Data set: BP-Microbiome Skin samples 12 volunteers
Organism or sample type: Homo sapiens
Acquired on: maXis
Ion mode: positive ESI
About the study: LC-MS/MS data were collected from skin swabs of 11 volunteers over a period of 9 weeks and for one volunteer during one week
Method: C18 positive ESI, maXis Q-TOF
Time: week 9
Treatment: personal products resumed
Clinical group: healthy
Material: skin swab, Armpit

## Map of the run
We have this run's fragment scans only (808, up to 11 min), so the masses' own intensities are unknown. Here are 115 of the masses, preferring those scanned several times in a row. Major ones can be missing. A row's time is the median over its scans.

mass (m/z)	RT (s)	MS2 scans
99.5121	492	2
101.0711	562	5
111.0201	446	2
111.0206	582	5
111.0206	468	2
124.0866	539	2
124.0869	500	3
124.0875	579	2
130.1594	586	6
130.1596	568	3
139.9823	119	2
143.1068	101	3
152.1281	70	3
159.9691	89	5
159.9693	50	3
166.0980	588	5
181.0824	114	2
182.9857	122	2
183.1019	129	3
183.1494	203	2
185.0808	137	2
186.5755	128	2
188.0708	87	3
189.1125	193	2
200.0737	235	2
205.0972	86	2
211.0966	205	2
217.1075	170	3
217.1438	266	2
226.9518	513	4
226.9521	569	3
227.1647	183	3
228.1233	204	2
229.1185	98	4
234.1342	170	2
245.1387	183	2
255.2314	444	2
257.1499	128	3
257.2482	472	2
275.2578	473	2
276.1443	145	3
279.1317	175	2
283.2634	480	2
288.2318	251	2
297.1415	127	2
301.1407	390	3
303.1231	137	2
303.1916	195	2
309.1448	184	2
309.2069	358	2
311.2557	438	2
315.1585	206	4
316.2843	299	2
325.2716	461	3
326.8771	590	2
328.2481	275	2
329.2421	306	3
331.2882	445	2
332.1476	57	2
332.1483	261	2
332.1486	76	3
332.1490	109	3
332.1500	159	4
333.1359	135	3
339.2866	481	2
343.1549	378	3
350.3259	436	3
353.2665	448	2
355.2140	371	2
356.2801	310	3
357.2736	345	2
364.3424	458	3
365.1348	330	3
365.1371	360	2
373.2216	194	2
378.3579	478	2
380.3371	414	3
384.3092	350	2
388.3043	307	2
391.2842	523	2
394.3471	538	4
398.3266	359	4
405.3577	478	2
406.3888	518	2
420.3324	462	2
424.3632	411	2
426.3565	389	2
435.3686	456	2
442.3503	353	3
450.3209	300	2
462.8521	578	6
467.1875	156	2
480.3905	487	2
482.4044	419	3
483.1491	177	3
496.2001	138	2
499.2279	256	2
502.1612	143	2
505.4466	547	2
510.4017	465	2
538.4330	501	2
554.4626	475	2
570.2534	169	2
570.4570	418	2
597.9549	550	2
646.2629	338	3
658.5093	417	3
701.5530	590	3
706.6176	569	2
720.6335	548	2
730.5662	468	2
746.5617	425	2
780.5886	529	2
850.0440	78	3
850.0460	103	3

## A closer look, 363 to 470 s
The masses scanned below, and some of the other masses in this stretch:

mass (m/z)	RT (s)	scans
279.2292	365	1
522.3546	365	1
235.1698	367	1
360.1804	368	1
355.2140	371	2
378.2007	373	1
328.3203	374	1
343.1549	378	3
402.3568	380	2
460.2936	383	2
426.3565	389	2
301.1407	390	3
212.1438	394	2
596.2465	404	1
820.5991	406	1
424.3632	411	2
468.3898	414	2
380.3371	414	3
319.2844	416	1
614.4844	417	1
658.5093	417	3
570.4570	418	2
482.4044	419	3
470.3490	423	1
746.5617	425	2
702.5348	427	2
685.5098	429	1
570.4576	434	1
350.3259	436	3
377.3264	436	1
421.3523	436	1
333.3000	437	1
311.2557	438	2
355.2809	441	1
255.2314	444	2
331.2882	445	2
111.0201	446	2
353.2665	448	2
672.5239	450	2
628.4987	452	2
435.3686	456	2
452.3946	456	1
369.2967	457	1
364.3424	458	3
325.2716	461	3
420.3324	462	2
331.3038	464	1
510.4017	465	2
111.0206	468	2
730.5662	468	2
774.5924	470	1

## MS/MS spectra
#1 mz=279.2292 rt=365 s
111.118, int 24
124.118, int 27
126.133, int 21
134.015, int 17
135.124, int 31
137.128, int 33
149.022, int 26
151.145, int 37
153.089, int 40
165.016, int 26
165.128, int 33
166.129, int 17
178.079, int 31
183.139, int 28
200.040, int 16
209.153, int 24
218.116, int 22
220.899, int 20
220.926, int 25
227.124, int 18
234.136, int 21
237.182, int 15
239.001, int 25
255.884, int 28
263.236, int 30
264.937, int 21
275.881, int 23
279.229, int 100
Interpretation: Best ion formula, uncertain: C18H31O2+. This scan alone may not settle the call. Some main peaks are unassigned, so the spectrum may be mixed.

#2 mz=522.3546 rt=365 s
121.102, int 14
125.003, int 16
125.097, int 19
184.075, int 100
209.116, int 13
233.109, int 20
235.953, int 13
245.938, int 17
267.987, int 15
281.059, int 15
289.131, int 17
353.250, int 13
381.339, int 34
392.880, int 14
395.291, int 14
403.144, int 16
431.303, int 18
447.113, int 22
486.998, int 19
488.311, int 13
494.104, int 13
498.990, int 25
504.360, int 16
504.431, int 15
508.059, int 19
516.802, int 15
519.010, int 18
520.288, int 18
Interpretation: Best ion formula, uncertain: C26H53NO7P+.

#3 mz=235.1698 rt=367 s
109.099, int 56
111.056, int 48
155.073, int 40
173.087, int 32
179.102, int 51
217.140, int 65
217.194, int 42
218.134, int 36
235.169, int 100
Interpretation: Best ion formula, uncertain: C15H23O2+. This scan alone may not settle the call. Some main peaks are unassigned, so the spectrum may be mixed.

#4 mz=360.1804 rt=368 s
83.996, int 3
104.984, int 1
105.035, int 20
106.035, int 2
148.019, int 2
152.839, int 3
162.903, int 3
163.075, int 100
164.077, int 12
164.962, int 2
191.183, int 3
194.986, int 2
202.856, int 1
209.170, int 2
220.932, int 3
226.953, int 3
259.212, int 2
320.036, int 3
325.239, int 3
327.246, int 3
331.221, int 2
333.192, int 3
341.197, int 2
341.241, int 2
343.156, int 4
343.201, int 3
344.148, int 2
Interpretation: Composition C20H26NO5+; not identified further. This scan alone may not settle the call.
Assigned peaks:
- 105.035 C7H5O+
- 163.075 C10H11O2+
- 343.156 C20H23O5+ loss of NH3

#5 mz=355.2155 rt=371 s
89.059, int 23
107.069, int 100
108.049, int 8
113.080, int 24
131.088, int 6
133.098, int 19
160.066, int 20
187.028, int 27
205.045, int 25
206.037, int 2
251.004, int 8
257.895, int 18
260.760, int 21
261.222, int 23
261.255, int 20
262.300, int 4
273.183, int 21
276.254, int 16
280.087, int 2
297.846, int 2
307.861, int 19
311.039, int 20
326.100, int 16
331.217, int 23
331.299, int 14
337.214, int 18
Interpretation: Best ion formula, uncertain: C16H35O6S+. Some main peaks are unassigned, so the spectrum may be mixed.

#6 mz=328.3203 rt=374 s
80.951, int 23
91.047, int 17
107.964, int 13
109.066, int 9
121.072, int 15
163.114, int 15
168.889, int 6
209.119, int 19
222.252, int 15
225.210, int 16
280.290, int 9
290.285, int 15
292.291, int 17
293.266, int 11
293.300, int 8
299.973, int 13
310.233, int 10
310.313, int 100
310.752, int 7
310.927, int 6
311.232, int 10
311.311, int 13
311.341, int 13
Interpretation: Composition C20H42NO2+; not identified further. Some main peaks are unassigned, so the spectrum may be mixed.

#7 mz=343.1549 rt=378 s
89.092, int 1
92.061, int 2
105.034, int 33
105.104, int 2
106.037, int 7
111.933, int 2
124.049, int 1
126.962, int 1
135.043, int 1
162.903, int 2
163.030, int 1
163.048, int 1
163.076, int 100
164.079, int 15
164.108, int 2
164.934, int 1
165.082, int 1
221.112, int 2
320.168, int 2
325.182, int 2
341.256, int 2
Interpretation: Tentatively Di(propylene glycol) dibenzoate, CC(COCC(C)OC(=O)c1ccccc1)OC(=O)c1ccccc1 (C20H22O5, [M+H]+). This scan alone may not settle the call.
Assigned peaks:
- 105.034 C7H5O+
- 163.076 C10H11O2+
Candidates for C20H22O5 [M+H]+, with the chance of each:
- Di(propylene glycol) dibenzoate, CC(COCC(C)OC(=O)c1ccccc1)OC(=O)c1ccccc1: 0.55
- 2-(2-benzoyloxypropoxy)propyl benzoate, CC(COC(=O)c1ccccc1)OCC(C)OC(=O)c1ccccc1: 0.07
- 3-(3-benzoyloxypropoxy)propyl benzoate, O=C(OCCCOCCCOC(=O)c1ccccc1)c1ccccc1: 0.05
- other: 0.33

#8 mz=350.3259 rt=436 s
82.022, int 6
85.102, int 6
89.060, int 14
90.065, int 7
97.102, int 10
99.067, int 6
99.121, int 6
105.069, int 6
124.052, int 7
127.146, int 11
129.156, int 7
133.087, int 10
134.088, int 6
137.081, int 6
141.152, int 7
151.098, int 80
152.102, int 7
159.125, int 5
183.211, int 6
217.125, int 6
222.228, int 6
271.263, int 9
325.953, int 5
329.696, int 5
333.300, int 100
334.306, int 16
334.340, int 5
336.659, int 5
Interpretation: C19H44NO4+; most likely C19H40O4 as [M+NH4]+. No structure assigned.
Assigned peaks:
- 85.102 C6H13+
- 97.102 C7H13+
- 105.069 C8H9+
- 137.081 C5H13O4+
- 151.098 C6H15O4+
- 183.211 C13H27+
- 271.263 C17H35O2+
- 333.300 C19H41O4+ loss of NH3
Candidates for C19H40O4 [M+NH4]+, with the chance of each:
- 2-[2-(2-tridecoxyethoxy)ethoxy]ethanol, CCCCCCCCCCCCCOCCOCCOCCO: 0.50
- 2-[2-[2-(11-methyldodecoxy)ethoxy]ethoxy]ethanol, CC(C)CCCCCCCCCCOCCOCCOCCO: 0.08
- other: 0.42

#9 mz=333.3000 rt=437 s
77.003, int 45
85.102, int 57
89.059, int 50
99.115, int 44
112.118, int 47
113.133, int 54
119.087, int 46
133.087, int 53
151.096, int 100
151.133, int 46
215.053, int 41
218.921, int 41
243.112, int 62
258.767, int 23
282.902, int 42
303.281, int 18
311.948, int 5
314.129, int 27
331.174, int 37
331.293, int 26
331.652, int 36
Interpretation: Comes out with scan 8, and together they fit one molecule, C19H40O4, as [M+NH4]+ there and [M+H]+ here. [M+H]+ of C19H40O4; a weak lead is 2-[2-(2-tridecoxyethoxy)ethoxy]ethanol, CCCCCCCCCCCCCOCCOCCOCCO or something close to it. Some main peaks are unassigned, so the spectrum may be mixed.

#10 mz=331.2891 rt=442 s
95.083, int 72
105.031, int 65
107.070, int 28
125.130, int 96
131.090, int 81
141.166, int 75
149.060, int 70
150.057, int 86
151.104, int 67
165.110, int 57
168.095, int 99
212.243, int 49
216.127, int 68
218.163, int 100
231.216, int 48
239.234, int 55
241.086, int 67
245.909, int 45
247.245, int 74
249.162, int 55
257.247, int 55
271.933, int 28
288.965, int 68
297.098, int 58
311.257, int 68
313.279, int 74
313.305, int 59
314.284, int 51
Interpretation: Losses from the precursor: H2O to 313.279. By mass alone: 107.070 C4H11O3+.

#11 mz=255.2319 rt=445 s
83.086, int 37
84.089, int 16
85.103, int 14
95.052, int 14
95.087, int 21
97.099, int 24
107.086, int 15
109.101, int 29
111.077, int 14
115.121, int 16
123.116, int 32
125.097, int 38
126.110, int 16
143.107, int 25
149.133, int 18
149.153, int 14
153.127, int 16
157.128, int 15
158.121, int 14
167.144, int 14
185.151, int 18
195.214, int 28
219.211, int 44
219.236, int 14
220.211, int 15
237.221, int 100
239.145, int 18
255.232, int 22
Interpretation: Composition C16H31O2+; not identified further.
Assigned peaks:
- 83.086 C6H11+
- 107.086 C8H11+
- 109.101 C8H13+
- 123.116 C9H15+
- 125.097 C8H13O+
- 143.107 C8H15O2+
- 153.127 C10H17O+
- 167.144 C11H19O+ loss of C5H12O
- 219.211 C16H27+ loss of 2 H2O
- 237.221 C16H29O+ loss of H2O
- 255.232 C16H31O2+ (precursor)
Candidates for C16H30O2 [M+H]+, with the chance of each:
- 5-hexadecanolide, CCCCCCCCCCCC1CCCC(=O)O1: 0.06
- 5-Dodecyldihydro-2(3H)-furanone, CCCCCCCCCCCCC1CCC(=O)O1: 0.05
- other: 0.89

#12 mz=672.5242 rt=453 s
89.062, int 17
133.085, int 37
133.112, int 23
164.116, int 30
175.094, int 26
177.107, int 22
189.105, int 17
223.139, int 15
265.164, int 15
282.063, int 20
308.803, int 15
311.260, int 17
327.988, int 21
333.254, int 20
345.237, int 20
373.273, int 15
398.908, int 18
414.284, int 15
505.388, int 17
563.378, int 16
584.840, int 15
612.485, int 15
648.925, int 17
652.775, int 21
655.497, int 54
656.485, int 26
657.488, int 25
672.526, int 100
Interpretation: Best ion formula, uncertain: C34H74NO11+. This scan alone may not settle the call. Some main peaks are unassigned, so the spectrum may be mixed.

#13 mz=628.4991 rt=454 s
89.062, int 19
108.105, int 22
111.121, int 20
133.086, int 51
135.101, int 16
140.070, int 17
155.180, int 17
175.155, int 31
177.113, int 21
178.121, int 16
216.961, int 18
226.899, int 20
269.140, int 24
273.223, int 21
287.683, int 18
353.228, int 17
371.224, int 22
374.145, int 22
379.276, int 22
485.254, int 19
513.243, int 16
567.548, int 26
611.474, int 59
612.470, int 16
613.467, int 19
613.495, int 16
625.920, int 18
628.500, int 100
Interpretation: Best ion formula, uncertain: C32H70NO10+. This scan alone may not settle the call.

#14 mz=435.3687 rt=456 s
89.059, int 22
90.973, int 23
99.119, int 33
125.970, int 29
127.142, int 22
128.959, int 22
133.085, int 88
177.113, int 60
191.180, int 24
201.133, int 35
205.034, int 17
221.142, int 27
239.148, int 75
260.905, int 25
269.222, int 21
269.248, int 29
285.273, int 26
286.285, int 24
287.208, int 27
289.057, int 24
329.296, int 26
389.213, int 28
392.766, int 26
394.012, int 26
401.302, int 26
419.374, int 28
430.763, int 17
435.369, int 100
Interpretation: Best ion formula, uncertain: C24H51O6+. Some main peaks are unassigned, so the spectrum may be mixed.

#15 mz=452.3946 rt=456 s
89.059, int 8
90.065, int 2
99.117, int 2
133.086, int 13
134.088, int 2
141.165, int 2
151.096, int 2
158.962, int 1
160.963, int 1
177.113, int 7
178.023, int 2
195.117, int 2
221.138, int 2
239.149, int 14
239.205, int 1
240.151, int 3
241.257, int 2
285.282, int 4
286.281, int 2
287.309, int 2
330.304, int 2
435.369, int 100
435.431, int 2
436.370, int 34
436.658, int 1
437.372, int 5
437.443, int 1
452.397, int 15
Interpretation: [M+NH4]+ of C24H50O6; a weak lead is CCCCCCCCCCCCCCOCCOCCOCCOCCOCCO or something close to it. Class: Organooxygen compounds.
Assigned peaks:
- 239.149 C10H23O6+
- 435.369 C24H51O6+ loss of NH3
- 452.397 C24H54NO6+ (precursor)

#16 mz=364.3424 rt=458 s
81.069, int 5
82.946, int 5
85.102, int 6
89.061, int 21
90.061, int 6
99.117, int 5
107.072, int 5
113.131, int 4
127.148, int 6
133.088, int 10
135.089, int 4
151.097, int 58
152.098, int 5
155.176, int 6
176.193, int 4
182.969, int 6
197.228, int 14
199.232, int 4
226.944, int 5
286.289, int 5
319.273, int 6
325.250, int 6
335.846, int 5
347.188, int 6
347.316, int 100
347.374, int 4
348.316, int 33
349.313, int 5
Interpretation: C20H46NO4+; most likely C20H42O4 as [M+NH4]+. No structure assigned. Class: Organooxygen compounds.
Assigned peaks:
- 81.069 C6H9+
- 85.102 C6H13+
- 99.117 C7H15+
- 127.148 C9H19+
- 151.097 C6H15O4+
- 347.316 C20H43O4+ loss of NH3
Candidates for C20H42O4 [M+NH4]+, with the chance of each:
- 2-[2-(2-tetradecoxyethoxy)ethoxy]ethanol, CCCCCCCCCCCCCCOCCOCCOCCO: 0.47
- other: 0.53

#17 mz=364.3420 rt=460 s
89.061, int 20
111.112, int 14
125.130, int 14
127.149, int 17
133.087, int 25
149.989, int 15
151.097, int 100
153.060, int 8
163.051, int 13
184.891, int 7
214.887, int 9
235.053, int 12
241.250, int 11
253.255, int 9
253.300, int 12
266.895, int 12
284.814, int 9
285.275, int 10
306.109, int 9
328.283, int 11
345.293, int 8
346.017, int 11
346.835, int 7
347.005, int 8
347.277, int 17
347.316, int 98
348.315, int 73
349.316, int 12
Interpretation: Best ion formula, uncertain: C20H46NO4+.
Assigned peaks:
- 127.149 C9H19+
- 151.097 C6H15O4+
- 347.316 C20H43O4+ loss of NH3
Candidates for C20H42O4 [M+NH4]+, with the chance of each:
- 2-[2-(2-tetradecoxyethoxy)ethoxy]ethanol, CCCCCCCCCCCCCCOCCOCCOCCO: 0.20
- other: 0.80

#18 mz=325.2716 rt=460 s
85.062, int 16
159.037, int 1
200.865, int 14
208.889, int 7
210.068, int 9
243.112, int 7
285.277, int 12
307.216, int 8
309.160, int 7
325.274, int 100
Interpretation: Best ion formula, uncertain: C20H37O3+. This scan alone may not settle the call.

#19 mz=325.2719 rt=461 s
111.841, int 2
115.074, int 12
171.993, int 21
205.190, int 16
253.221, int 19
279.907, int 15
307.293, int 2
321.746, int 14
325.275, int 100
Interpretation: Best ion formula, uncertain: C20H37O3+. This scan alone may not settle the call.

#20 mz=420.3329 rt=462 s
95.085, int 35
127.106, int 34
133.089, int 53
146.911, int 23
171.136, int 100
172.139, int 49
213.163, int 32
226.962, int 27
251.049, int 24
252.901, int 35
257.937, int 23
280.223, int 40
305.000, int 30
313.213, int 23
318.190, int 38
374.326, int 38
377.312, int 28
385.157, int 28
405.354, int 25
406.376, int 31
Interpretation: Best ion formula, uncertain: C22H46NO6+. This scan alone may not settle the call. Some main peaks are unassigned, so the spectrum may be mixed.

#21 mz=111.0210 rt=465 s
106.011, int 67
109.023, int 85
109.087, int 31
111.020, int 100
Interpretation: Best ion formula, uncertain: C2H8O3P+. This scan alone may not settle the call. Some main peaks are unassigned, so the spectrum may be mixed.

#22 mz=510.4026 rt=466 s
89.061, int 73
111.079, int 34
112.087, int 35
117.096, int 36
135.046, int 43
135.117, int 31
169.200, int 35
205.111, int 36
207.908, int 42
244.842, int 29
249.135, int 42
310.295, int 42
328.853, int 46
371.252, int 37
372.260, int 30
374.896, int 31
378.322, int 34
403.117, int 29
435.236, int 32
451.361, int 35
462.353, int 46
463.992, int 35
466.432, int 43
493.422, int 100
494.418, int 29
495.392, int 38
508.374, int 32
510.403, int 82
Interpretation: By mass alone: 135.117 C10H15+, 89.061 C4H9O2+.

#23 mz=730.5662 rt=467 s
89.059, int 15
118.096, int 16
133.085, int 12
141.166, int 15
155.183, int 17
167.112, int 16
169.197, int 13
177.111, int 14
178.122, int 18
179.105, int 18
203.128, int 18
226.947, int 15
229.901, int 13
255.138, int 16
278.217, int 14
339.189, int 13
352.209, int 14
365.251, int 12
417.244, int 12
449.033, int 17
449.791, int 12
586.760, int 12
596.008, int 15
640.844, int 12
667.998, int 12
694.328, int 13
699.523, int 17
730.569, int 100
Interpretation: Best ion formula, uncertain: C37H80NO12+. This scan alone may not settle the call.

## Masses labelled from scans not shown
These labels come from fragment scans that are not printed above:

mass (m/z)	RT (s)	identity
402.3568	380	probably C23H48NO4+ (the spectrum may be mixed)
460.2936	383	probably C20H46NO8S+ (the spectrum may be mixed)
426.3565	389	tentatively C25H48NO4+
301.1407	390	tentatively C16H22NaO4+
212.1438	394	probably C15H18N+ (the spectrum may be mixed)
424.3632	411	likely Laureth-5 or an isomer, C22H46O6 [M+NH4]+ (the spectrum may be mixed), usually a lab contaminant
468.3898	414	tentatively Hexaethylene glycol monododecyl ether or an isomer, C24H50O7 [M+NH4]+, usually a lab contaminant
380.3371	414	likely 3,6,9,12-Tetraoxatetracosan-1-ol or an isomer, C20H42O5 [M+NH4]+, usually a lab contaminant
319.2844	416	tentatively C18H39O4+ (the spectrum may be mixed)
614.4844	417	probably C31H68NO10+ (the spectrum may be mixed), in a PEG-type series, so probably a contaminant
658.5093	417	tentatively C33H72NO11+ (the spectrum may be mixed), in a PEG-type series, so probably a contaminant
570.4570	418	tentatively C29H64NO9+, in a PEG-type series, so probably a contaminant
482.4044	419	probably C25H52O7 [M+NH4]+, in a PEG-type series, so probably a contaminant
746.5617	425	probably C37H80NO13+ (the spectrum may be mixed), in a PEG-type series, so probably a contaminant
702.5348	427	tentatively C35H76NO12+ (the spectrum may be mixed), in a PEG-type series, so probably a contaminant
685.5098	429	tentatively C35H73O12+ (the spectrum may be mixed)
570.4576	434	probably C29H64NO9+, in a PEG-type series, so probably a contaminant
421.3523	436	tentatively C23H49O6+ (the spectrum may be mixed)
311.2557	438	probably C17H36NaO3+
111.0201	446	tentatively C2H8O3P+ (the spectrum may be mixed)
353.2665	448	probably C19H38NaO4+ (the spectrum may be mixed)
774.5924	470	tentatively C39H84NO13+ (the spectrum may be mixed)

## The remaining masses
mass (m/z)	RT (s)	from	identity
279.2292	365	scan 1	tentatively C18H31O2+ (the spectrum may be mixed)
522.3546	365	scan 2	tentatively C26H53NO7P+
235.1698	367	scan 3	tentatively C15H23O2+ (the spectrum may be mixed)
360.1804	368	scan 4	probably C20H26NO5+
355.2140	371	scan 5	tentatively C16H35O6S+ (the spectrum may be mixed)
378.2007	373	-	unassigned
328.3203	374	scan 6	probably C20H42NO2+ (the spectrum may be mixed)
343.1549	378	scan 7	tentatively Di(propylene glycol) dibenzoate, C20H22O5 [M+H]+, usually a lab contaminant
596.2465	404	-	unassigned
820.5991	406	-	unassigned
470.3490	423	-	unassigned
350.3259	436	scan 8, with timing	probably [M+NH4]+ of the molecule that gives 333.3000 (tentatively 2-[2-(2-tridecoxyethoxy)ethoxy]ethanol or an isomer), usually a lab contaminant
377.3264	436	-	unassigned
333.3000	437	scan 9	tentatively 2-[2-(2-tridecoxyethoxy)ethoxy]ethanol or an isomer, C19H40O4 [M+H]+ (the spectrum may be mixed), usually a lab contaminant
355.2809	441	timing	probably [M+Na]+ of the molecule that gives 333.3000 (tentatively 2-[2-(2-tridecoxyethoxy)ethoxy]ethanol or an isomer), usually a lab contaminant
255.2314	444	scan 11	C16H31O2+
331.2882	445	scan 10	unassigned
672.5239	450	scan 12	tentatively C34H74NO11+ (the spectrum may be mixed)
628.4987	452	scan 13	tentatively C32H70NO10+
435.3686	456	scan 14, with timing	probably [M+H]+ of the molecule that gives 452.3946 (tentatively CCCCCCCCCCCCCCOCCOCCOCCOCCOCCO or an isomer), usually a lab contaminant
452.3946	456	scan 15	tentatively CCCCCCCCCCCCCCOCCOCCOCCOCCOCCO or an isomer, C24H50O6 [M+NH4]+, usually a lab contaminant
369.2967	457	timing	probably [M+Na]+ of the molecule that gives 364.3424 (C20H42O4)
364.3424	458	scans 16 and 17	probably C20H42O4 [M+NH4]+
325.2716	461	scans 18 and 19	tentatively C20H37O3+
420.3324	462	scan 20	tentatively C22H46NO6+ (the spectrum may be mixed)
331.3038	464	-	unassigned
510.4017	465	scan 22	unassigned
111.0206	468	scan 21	tentatively C2H8O3P+ (the spectrum may be mixed)
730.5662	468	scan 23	tentatively C37H80NO12+

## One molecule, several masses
- At 437 s, 3 masses probably come from one molecule, tentatively 2-[2-(2-tridecoxyethoxy)ethoxy]ethanol or an isomer (C19H40O4), usually a lab contaminant: 333.3000 [M+H]+, 355.2809 [M+Na]+ and 350.3259 [M+NH4]+.
- At 456 s, 2 masses probably come from one molecule, tentatively CCCCCCCCCCCCCCOCCOCCOCCOCCOCCO or an isomer (C24H50O6), usually a lab contaminant: 452.3946 [M+NH4]+ and 435.3686 [M+H]+.
- At 458 s, 2 masses probably come from one molecule, C20H42O4: 364.3424 [M+NH4]+ and 369.2967 [M+Na]+.